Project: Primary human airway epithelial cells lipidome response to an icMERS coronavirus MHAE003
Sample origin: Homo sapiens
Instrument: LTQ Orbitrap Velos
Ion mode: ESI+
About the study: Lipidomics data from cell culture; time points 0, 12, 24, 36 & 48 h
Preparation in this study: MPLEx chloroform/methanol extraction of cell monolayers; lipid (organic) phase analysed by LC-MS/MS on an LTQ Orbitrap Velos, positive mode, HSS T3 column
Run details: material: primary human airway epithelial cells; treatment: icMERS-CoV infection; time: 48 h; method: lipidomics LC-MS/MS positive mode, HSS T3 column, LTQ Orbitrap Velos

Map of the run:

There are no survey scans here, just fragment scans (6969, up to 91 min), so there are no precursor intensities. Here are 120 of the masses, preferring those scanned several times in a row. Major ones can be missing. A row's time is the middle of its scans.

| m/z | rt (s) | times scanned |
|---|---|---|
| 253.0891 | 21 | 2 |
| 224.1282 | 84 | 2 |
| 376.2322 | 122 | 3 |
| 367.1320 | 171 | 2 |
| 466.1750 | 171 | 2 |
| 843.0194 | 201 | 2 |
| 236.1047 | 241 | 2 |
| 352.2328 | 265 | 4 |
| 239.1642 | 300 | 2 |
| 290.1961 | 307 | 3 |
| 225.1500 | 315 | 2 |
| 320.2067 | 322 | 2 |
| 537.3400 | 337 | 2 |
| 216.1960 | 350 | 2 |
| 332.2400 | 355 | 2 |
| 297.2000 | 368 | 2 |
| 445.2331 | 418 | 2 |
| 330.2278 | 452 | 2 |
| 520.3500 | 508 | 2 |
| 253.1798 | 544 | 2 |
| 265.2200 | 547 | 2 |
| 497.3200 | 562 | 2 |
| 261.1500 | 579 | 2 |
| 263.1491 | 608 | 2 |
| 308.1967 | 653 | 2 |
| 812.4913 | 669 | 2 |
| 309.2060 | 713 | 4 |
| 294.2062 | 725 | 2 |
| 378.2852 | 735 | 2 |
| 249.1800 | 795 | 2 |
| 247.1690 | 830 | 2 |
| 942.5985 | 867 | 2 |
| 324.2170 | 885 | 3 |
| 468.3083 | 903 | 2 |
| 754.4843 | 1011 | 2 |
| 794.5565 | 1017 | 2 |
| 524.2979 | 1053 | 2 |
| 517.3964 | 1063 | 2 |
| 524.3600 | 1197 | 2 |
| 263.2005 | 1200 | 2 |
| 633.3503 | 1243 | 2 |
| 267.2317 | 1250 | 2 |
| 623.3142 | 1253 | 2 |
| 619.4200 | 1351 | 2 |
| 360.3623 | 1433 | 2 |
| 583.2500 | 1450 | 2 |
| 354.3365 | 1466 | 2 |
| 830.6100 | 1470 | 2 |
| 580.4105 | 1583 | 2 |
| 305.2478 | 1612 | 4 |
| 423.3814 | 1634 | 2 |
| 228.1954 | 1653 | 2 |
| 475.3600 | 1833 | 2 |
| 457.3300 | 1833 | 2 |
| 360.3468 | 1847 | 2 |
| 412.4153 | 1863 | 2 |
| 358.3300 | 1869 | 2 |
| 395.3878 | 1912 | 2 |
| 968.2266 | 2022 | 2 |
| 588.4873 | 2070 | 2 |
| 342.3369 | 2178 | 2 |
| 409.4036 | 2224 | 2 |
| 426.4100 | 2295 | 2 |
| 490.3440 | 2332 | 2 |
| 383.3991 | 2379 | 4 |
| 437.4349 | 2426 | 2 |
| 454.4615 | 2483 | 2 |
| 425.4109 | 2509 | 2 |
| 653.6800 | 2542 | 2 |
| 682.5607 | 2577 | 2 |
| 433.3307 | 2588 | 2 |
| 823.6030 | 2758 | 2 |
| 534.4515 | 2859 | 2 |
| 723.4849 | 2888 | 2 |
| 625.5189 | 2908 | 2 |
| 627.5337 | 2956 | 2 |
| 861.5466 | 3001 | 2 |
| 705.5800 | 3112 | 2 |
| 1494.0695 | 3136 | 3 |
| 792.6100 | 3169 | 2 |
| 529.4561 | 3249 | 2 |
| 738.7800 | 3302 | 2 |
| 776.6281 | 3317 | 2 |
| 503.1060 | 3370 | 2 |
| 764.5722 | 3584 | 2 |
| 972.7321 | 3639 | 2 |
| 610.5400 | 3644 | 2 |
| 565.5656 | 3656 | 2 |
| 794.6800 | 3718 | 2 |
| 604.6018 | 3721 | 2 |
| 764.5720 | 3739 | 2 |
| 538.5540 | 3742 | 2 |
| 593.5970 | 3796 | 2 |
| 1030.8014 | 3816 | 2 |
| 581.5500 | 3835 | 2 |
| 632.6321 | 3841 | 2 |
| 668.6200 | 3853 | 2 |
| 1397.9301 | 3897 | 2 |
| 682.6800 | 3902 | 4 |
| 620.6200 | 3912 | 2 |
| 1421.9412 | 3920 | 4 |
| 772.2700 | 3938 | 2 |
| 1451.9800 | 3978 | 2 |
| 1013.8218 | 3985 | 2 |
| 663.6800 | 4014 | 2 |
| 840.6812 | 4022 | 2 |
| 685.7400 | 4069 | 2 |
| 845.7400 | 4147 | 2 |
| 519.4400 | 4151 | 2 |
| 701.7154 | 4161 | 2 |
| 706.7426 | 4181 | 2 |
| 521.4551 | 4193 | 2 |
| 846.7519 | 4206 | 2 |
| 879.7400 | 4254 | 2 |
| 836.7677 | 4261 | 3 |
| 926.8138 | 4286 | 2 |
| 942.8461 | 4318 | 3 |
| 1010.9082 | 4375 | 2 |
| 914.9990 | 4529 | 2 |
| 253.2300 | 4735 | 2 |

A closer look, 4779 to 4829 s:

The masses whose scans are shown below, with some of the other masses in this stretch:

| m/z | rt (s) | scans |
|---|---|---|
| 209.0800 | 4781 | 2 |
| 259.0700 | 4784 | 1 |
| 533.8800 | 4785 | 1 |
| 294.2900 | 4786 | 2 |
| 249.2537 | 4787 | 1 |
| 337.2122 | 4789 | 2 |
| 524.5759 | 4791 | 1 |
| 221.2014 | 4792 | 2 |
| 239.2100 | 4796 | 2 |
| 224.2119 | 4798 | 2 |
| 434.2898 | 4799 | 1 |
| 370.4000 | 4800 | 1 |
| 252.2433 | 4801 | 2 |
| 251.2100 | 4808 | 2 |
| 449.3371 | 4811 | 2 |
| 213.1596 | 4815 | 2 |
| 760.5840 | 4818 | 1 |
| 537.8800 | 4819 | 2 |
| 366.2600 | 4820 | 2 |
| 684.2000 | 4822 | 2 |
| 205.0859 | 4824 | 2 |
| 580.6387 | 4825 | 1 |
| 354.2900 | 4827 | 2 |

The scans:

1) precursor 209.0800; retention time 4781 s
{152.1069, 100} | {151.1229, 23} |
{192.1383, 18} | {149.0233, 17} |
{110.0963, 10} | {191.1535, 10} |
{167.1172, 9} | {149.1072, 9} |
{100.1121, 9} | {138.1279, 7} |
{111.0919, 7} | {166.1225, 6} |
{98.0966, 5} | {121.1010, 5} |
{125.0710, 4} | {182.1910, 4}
Tentative composition C11H13O4+. A better scan would help confirm this.

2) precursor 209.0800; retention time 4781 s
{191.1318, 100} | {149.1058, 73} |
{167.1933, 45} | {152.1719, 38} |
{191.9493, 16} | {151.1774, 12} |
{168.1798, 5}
Tentative composition C11H13O4+. A better scan would help confirm this. Much of the strong signal is not assigned to this ion.

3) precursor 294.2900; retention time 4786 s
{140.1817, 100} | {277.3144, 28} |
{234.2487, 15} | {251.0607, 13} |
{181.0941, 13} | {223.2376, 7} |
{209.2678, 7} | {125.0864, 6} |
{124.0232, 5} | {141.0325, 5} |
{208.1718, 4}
Composition C18H36N3+; not identified further. A better scan would help confirm this. Much of the strong signal is not assigned to this ion.

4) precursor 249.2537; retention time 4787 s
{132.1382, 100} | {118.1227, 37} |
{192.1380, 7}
Low-mass fragments fit 132.1382 C7H18NO+, 118.1227 C6H16NO+.

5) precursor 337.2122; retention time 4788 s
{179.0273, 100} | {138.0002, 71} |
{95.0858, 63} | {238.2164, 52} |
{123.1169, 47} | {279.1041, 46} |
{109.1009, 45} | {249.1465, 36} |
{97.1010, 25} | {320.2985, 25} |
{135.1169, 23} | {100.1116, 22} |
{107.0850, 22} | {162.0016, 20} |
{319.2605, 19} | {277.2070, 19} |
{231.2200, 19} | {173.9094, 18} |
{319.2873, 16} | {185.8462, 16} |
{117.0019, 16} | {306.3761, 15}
Low-mass fragments fit 135.1169 C10H15+, 123.1169 C9H15+, 109.1009 C8H13+, 107.0850 C8H11+, 100.1116 C6H14N+, 97.1010 C7H13+, 95.0858 C7H11+.

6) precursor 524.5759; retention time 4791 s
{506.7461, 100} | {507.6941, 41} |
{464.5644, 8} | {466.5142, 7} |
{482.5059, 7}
Tentative composition C35H74NO+.

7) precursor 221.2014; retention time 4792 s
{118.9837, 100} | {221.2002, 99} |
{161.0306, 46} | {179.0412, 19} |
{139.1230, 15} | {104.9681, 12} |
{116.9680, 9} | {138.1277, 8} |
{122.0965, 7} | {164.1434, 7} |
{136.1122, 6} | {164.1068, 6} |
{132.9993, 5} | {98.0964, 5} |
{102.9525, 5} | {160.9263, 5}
Tentative composition C14H25N2+. Another ion of the same compound would help confirm this.

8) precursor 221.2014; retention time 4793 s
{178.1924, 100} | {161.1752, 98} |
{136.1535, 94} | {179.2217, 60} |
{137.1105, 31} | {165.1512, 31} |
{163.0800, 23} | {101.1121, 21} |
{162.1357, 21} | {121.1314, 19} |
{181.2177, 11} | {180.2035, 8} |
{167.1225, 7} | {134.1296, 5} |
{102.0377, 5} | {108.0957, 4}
Tentative composition C14H25N2+. Another ion of the same compound would help confirm this. Much of the strong signal is not assigned to this ion.

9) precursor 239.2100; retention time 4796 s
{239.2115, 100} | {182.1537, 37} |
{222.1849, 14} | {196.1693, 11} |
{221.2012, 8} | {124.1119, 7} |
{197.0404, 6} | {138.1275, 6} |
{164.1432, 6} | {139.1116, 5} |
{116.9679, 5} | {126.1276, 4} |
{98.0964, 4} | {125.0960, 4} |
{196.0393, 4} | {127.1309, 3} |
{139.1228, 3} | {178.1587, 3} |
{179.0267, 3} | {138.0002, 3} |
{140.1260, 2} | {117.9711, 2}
Ion C14H27N2O+, likely [M+H]+ of C14H26N2O; structure open.
Peak assignments:
  98.0964 C6H12N+
  124.1119 C8H14N+
  125.0960 C8H13O+
  126.1276 C8H16N+
  138.1275 C9H16N+
  139.1116 C9H15O+
  139.1228 C8H15N2+
  164.1432 C11H18N+ (loss of C3H9NO)
  178.1587 C12H20N+ (loss of C2H7NO)
  182.1537 C11H20NO+ (loss of C3H7N)
  196.1693 C12H22NO+ (loss of C2H5N)
  221.2012 C14H25N2+ (loss of H2O)
  222.1849 C14H24NO+ (loss of NH3)
  239.2115 precursor

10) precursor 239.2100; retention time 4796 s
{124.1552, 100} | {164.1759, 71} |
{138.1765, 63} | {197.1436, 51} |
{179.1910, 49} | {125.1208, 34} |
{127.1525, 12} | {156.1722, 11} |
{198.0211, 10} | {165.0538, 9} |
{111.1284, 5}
Composition C14H27N2O+; not identified further. A better scan would help confirm this. Much of the strong signal is not assigned to this ion.

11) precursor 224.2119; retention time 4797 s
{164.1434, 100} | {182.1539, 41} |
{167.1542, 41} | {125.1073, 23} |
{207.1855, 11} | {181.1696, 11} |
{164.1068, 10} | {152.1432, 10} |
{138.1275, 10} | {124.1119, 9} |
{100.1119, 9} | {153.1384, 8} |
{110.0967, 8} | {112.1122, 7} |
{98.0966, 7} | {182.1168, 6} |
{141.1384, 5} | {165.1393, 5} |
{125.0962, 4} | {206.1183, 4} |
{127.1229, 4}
Ion C13H26N3+, likely [M+H]+ of C13H25N3; structure open.
Structure candidates for C13H25N3 [M+H]+, most likely first:
  CC(C)C1N2CC3(C)CN1CC(C)(C2)C3N: 0.11
  not listed: 0.89
Peak assignments:
  98.0966 C6H12N+
  100.1119 C6H14N+
  110.0967 C7H12N+
  112.1122 C7H14N+
  124.1119 C8H14N+
  125.1073 C7H13N2+ (loss of C6H13N)
  127.1229 C7H15N2+ (loss of C6H11N)
  138.1275 C9H16N+ (loss of C4H10N2)
  141.1384 C8H17N2+ (loss of C5H9N)
  152.1432 C10H18N+ (loss of C3H8N2)
  153.1384 C9H17N2+ (loss of C4H9N)
  164.1434 C11H18N+ (loss of C2H8N2)
  165.1393 C10H17N2+ (loss of C3H9N)
  167.1542 C10H19N2+ (loss of C3H7N)
  181.1696 C11H21N2+ (loss of C2H5N)
  207.1855 C13H23N2+ (loss of NH3)

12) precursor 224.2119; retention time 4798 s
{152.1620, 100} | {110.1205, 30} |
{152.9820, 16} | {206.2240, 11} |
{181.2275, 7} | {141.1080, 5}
Composition C13H26N3+; not identified further. A better scan would help confirm this. Much of the strong signal is not assigned to this ion.

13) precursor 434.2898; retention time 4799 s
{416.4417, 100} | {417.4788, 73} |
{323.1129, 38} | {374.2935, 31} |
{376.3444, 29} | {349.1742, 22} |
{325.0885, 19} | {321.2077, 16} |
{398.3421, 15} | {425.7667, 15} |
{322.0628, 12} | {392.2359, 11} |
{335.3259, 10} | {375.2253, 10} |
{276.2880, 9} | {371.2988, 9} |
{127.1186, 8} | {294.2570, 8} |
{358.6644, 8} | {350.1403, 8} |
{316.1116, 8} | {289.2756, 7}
Tentative composition C25H40NO5+. A better scan would help confirm this. Much of the strong signal is not assigned to this ion.

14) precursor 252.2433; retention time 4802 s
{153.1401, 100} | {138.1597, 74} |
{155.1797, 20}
Composition C15H30N3+; not identified further. A better scan would help confirm this.

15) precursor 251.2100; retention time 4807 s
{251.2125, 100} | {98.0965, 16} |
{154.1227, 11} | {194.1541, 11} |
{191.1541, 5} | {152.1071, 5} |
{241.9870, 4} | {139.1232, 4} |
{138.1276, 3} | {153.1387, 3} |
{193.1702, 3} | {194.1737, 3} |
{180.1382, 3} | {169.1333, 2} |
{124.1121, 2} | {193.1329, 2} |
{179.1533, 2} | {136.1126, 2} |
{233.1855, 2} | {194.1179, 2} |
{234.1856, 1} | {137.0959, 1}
Tentative formulas, best first: C15H27N2O+, score 0.66. If right, neutral C15H26N2O, [M+H]+. Under C15H27N2O+: peaks explained: 234.1856 C15H24NO+, 194.1541 C12H20NO+, 193.1702 C12H21N2+, 193.1329 C11H17N2O+, 191.1541 C12H19N2+, 180.1382 C11H18NO+, 179.1533 C11H19N2+, 169.1333 C9H17N2O+, 154.1227 C9H16NO+, 153.1387 C9H17N2+, 152.1071 C9H14NO+, 139.1232 C8H15N2+, 138.1276 C9H16N+, 137.0959 C9H13O+, 136.1126 C9H14N+, 124.1121 C8H14N+, 98.0965 C6H12N+.

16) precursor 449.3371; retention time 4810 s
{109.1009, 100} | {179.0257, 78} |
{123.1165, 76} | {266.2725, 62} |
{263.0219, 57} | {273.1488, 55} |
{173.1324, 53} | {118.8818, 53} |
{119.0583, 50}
Tentative composition C26H45N2O4+.
Peak assignments:
  109.1009 C8H13+
  123.1165 C9H15+
  173.1324 C13H17+

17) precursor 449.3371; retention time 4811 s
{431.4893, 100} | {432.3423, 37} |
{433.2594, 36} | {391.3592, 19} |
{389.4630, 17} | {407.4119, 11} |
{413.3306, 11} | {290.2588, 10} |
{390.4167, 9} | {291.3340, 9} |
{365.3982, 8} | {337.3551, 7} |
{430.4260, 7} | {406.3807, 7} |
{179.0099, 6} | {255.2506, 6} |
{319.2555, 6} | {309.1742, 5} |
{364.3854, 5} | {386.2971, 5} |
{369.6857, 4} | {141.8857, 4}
Tentative composition C26H45N2O4+. A better scan would help confirm this. Much of the strong signal is not assigned to this ion.

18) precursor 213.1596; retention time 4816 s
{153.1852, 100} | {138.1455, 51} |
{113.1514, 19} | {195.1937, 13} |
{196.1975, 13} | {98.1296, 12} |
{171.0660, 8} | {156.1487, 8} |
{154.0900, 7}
Composition C11H21N2O2+; not identified further. A better scan would help confirm this. Much of the strong signal is not assigned to this ion.

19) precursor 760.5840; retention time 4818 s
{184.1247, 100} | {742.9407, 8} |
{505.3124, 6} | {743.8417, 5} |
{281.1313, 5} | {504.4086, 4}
Likely the lipid PC 34:1 (C42H82NO8P, [M+H]+).

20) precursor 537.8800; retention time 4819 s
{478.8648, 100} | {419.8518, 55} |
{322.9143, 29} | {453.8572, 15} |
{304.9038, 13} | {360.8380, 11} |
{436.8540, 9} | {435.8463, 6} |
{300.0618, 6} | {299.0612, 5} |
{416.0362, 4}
Likely inorganic or metal-containing ion.

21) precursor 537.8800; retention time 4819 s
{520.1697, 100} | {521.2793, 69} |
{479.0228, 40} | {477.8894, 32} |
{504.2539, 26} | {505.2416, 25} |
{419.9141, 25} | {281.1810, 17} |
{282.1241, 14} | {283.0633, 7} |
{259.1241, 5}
Likely inorganic or metal-containing ion. A better scan would help confirm this.

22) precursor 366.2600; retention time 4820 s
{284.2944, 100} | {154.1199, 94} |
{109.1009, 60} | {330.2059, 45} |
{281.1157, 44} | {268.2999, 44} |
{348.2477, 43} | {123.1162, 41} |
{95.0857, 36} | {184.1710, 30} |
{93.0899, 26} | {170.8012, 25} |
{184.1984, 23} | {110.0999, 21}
Low-mass fragments fit 123.1162 C9H15+, 109.1009 C8H13+, 95.0857 C7H11+.

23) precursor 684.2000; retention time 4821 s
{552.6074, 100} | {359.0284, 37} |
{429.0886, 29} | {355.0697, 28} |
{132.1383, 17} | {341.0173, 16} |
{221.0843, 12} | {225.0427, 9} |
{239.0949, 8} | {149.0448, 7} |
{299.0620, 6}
Likely siloxane background ion.

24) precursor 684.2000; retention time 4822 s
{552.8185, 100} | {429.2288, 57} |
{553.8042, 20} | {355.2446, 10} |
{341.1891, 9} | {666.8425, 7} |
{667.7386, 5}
Likely siloxane background ion. A better scan would help confirm this.

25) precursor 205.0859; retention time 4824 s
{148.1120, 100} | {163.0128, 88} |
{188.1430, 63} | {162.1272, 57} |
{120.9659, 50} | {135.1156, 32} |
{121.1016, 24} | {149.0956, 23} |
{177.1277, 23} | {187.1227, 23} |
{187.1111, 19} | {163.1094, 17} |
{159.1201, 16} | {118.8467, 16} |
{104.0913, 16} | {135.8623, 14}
Low-mass fragments fit 121.1016 C9H13+.

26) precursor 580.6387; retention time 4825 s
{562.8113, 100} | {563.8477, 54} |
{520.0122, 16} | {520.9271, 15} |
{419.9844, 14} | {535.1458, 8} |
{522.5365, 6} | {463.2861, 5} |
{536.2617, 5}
Likely inorganic or metal-containing ion.

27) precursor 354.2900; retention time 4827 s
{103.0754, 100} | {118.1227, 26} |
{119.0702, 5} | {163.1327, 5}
Low-mass fragments fit 119.0702 C5H11O3+, 118.1227 C6H16NO+, 103.0754 C5H11O2+.

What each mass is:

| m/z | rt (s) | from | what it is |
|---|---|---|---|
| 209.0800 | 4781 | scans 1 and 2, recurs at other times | tentatively C11H13O4+ (perhaps background, or a peak's tail) |
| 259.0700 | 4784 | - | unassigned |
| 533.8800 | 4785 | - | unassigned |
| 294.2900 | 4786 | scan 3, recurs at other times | probably C18H36N3+ (the spectrum may be mixed) (perhaps background, or a peak's tail) |
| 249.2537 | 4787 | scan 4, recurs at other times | unassigned (perhaps background, or a peak's tail) |
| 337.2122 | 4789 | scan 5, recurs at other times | unassigned (perhaps background, or a peak's tail) |
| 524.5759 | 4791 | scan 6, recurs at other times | tentatively C35H74NO+ (perhaps background, or a peak's tail) |
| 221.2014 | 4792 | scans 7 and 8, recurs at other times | tentatively C14H25N2+ (perhaps background, or a peak's tail) |
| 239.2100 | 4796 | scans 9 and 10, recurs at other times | probably C14H26N2O [M+H]+ (perhaps background, or a peak's tail) |
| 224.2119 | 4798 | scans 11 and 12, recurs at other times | probably C13H25N3 [M+H]+ (perhaps background, or a peak's tail) |
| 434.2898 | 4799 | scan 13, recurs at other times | tentatively C25H40NO5+ (the spectrum may be mixed) (perhaps background, or a peak's tail) |
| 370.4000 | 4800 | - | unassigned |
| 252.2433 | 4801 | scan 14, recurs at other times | probably C15H30N3+ (perhaps background, or a peak's tail) |
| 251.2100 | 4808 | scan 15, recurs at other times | unassigned (perhaps background, or a peak's tail) |
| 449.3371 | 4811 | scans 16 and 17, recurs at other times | tentatively C26H45N2O4+ (perhaps background, or a peak's tail) |
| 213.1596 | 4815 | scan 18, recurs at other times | probably C11H21N2O2+ (the spectrum may be mixed) (perhaps background, or a peak's tail) |
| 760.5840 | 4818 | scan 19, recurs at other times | likely PC 34:1, C42H82NO8P [M+H]+ (perhaps background, or a peak's tail) |
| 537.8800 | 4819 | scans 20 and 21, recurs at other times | probably an inorganic or metal-containing ion (perhaps background, or a peak's tail) |
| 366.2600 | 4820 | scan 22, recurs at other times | unassigned (perhaps background, or a peak's tail) |
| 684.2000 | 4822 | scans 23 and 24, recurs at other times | probably a siloxane background ion (perhaps background, or a peak's tail) |
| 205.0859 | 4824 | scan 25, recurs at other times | unassigned (perhaps background, or a peak's tail) |
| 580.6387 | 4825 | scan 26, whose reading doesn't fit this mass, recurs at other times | unassigned (perhaps background, or a peak's tail) |
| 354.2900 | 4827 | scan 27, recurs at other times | unassigned (perhaps background, or a peak's tail) |